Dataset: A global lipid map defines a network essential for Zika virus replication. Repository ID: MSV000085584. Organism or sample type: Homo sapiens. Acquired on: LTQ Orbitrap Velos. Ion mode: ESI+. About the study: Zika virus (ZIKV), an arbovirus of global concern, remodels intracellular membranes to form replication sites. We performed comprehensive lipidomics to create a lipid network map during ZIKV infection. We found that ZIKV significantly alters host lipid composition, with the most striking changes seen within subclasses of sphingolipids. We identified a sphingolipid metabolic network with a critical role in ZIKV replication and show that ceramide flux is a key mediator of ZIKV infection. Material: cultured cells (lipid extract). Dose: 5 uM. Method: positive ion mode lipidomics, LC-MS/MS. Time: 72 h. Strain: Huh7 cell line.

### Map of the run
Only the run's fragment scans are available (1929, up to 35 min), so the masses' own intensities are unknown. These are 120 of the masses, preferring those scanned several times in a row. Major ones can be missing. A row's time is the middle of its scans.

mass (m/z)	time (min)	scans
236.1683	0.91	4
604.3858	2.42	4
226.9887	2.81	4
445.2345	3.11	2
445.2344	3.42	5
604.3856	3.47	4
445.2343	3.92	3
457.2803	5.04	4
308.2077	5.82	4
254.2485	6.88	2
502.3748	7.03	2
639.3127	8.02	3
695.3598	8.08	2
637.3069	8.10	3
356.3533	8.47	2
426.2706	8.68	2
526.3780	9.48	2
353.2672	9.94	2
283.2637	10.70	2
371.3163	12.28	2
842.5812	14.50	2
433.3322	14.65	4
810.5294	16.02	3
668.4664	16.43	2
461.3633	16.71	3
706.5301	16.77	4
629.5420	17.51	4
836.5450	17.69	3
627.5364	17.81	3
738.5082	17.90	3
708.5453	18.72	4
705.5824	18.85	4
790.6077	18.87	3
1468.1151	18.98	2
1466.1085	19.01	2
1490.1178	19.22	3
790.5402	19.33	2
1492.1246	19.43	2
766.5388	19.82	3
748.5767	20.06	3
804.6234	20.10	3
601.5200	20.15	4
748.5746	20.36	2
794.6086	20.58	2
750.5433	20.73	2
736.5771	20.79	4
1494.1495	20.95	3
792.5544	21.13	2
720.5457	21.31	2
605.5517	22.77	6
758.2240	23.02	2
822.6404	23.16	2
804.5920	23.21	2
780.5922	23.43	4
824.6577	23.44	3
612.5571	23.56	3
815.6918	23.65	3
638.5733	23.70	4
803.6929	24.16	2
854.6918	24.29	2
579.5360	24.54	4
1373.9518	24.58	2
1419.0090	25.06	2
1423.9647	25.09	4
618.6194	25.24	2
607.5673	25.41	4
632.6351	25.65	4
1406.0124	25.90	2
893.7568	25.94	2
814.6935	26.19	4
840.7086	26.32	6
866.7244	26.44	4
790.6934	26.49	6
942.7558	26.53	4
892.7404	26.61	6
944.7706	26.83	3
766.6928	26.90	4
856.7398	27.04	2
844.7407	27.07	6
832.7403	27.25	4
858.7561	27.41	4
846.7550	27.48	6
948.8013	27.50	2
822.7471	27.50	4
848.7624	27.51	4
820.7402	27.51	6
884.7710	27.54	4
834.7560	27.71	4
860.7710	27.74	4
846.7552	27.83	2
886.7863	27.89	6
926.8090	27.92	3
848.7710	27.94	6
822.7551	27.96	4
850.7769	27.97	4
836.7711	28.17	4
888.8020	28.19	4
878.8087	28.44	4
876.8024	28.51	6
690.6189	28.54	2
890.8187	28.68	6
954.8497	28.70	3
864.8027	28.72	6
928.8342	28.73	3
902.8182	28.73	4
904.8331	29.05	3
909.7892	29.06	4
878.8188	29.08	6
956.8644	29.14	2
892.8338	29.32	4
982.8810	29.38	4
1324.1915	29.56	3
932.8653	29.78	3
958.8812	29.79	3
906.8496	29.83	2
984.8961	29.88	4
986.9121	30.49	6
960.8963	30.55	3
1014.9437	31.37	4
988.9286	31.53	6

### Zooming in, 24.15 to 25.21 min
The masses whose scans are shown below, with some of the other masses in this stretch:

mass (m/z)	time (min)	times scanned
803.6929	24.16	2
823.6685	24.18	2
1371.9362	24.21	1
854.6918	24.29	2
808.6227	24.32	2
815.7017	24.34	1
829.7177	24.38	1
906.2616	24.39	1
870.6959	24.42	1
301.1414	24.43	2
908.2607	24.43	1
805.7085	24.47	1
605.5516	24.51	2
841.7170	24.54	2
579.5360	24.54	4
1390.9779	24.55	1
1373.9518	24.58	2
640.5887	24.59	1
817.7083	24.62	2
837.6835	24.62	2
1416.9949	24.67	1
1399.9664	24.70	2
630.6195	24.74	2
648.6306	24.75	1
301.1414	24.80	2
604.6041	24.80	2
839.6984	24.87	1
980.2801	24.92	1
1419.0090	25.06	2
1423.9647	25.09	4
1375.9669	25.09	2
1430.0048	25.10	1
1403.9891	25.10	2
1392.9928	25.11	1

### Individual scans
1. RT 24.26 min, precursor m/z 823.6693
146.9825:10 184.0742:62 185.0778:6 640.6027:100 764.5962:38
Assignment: Likely formula C46H93N2O6P ([M+Na]+, ion C46H93N2NaO6P+). A better scan would help confirm this. (p = 0.81).
Assigned peaks:
  764.5962 C43H84NNaO6P+ loss of C3H9N
  146.9825 C2H5NaO4P+

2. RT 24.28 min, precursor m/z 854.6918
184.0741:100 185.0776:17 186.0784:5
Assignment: Probably PC O-42:4, C50H94NO7P, as [M+H]+. The selected precursor is its M+2 isotope peak. (p = 0.76)

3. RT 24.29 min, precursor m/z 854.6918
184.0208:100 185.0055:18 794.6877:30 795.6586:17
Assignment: Best ion formula, uncertain: C50H95NO7P+. The selected precursor is its M+2 isotope peak.

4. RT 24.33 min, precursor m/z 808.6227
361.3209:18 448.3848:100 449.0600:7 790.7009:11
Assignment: The ion is C47H87NO7P+. A better scan would help confirm this. (p = 0.97)

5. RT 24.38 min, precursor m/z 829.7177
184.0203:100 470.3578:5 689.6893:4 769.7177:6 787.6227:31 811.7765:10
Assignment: Best ion formula, uncertain: C48H98N2O6P+. A better scan would help confirm this.

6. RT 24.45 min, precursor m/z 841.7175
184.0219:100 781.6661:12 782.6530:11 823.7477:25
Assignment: Best ion formula, uncertain: C49H98N2O6P+. A better scan would help confirm this. Some main peaks are unassigned, so the spectrum may be mixed.

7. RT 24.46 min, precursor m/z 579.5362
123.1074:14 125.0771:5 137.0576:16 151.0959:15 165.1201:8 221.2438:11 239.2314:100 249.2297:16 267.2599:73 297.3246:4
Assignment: The ion is C37H71O4+. A better scan would help confirm this.

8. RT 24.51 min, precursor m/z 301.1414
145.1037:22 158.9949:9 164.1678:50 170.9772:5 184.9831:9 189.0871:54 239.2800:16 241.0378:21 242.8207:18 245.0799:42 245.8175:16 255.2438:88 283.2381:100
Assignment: The ion is C16H22NaO4+. Another ion of the same compound would help confirm this. Some main peaks are unassigned, so the spectrum may be mixed.

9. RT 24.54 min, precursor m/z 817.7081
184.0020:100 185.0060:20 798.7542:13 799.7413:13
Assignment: A weak lead: SM 42:1;O2, C47H95N2O6P, [M+H]+. The selected precursor is its M+2 isotope peak. (p = 0.51)

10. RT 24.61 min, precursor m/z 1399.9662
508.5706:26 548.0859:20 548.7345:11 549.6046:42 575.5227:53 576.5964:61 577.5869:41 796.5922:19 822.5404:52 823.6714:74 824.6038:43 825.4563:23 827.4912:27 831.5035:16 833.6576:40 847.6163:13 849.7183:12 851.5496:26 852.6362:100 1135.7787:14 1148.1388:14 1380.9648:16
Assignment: Best ion formula, uncertain: C77H141O17P2+. Another ion of the same compound would help confirm this. Some main peaks are unassigned, so the spectrum may be mixed.

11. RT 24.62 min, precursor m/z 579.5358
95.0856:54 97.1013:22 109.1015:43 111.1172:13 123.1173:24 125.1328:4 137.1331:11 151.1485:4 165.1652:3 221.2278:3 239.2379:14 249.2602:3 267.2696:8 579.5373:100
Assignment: Best ion formula, uncertain: C37H71O4+.
Assigned peaks:
  579.5373 precursor
  267.2696 C18H35O+
  239.2379 C16H31O+
  221.2278 C16H29+
  165.1652 C12H21+
  151.1485 C11H19+
  137.1331 C10H17+
  125.1328 C9H17+
  123.1173 C9H15+
  111.1172 C8H15+
  109.1015 C8H13+
  97.1013 C7H13+
  95.0856 C7H11+

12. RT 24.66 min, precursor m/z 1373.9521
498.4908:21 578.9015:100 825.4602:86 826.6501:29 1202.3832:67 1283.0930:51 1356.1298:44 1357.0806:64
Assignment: Best ion formula, uncertain: C75H139O17P2+. Another ion of the same compound would help confirm this.

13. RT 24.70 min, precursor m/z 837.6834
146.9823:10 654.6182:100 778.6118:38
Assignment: Probably SM 42:1;O2, C47H95N2O6P, as [M+Na]+. (p = 0.83).
Assigned peaks:
  778.6118 C44H86NNaO6P+ loss of C3H9N
  146.9823 C2H5NaO4P+

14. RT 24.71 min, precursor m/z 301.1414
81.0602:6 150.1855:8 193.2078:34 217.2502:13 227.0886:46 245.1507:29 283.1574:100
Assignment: Best ion formula, uncertain: C16H22NaO4+. Some main peaks are unassigned, so the spectrum may be mixed.

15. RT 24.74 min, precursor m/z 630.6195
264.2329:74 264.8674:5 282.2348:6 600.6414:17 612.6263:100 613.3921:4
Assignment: The ion is C42H80NO2+. A better scan would help confirm this. Some main peaks are unassigned, so the spectrum may be mixed.

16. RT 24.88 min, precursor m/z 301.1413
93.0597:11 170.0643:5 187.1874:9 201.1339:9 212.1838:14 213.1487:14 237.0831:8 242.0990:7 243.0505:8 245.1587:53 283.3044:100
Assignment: The ion is C16H22NaO4+. Another ion of the same compound would help confirm this. Some main peaks are unassigned, so the spectrum may be mixed.

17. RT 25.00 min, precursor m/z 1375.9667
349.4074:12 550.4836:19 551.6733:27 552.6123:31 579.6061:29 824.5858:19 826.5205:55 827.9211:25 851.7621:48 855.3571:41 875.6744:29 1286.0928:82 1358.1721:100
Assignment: Best ion formula, uncertain: C75H141O17P2+. Another ion of the same compound would help confirm this.

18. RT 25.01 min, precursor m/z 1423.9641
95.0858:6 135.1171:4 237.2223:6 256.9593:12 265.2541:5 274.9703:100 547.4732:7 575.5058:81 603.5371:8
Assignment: A weak lead: CL 68:4, C77H142O17P2, [M+Na]+. (p = 0.52).
Assigned peaks:
  274.9703 C3H10NaO9P2+
  265.2541 C18H33O+
  256.9593 C3H8NaO8P2+
  237.2223 C16H29O+
  135.1171 C10H15+
  95.0858 C7H11+

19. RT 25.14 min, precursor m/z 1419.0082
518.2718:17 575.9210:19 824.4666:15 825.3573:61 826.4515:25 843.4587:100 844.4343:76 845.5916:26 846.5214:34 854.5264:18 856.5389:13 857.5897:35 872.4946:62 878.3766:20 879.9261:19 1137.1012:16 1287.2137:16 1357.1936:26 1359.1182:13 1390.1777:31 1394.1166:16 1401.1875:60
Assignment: Comes out with scan 18, and together they fit one molecule, C77H142O17P2, as [M+Na]+ there and [M+NH4]+ here. That would make the ion C77H146NO17P2+.

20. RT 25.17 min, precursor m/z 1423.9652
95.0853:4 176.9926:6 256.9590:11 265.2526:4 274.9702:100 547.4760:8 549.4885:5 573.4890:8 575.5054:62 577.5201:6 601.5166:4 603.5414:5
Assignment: A weak lead: CL 68:4, C77H142O17P2, [M+Na]+. (p = 0.52).
Assigned peaks:
  274.9702 C3H10NaO9P2+
  265.2526 C18H33O+
  256.9590 C3H8NaO8P2+
  176.9926 C3H7NaO5P+
  95.0853 C7H11+

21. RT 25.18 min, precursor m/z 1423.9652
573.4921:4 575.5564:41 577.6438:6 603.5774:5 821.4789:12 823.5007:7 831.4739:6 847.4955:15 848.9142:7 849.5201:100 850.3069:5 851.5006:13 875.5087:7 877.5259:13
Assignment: Best ion formula, uncertain: C77H142NaO17P2+. A better scan would help confirm this. Some main peaks are unassigned, so the spectrum may be mixed.

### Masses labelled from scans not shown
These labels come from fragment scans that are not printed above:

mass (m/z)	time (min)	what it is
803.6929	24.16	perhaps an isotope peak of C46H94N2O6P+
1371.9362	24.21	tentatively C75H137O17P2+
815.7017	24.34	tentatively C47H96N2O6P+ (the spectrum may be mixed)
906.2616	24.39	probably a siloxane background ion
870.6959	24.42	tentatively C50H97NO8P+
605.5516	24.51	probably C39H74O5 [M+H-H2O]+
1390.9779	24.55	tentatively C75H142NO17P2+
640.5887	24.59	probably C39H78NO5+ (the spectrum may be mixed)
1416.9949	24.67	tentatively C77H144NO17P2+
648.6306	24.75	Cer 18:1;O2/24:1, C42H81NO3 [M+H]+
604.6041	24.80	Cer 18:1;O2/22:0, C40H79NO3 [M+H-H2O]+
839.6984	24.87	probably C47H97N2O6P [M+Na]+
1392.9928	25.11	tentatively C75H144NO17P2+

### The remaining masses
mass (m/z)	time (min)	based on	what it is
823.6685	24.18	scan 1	probably C46H93N2O6P [M+Na]+
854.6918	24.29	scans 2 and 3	perhaps an isotope peak of C50H95NO7P+
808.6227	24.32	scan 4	probably C47H87NO7P+
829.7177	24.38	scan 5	tentatively C48H98N2O6P+
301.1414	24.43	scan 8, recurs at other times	probably C16H22NaO4+ (the spectrum may be mixed) (perhaps background, or a peak's tail)
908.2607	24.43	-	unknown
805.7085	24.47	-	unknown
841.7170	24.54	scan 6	tentatively C49H98N2O6P+ (the spectrum may be mixed)
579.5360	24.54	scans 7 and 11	probably C37H71O4+
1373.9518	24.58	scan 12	tentatively C75H139O17P2+
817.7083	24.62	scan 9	perhaps an isotope peak of C47H96N2O6P+
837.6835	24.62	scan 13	likely SM 42:1;O2, C47H95N2O6P [M+Na]+
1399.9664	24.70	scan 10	tentatively C77H141O17P2+ (the spectrum may be mixed)
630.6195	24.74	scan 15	probably C42H80NO2+ (the spectrum may be mixed)
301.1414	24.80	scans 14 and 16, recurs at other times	tentatively C16H22NaO4+ (the spectrum may be mixed) (perhaps background, or a peak's tail)
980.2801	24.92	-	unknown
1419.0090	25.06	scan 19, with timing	probably [M+NH4]+ of the molecule that gives 1423.9647 (tentatively CL 68:4)
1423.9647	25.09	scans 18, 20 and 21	tentatively CL 68:4, C77H142O17P2 [M+Na]+
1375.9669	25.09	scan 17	tentatively C75H141O17P2+
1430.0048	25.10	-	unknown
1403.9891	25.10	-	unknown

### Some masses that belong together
- At 25.09 min, 2 masses probably come from one molecule, tentatively CL 68:4 (C77H142O17P2): 1423.9647 [M+Na]+ and 1419.0090 [M+NH4]+.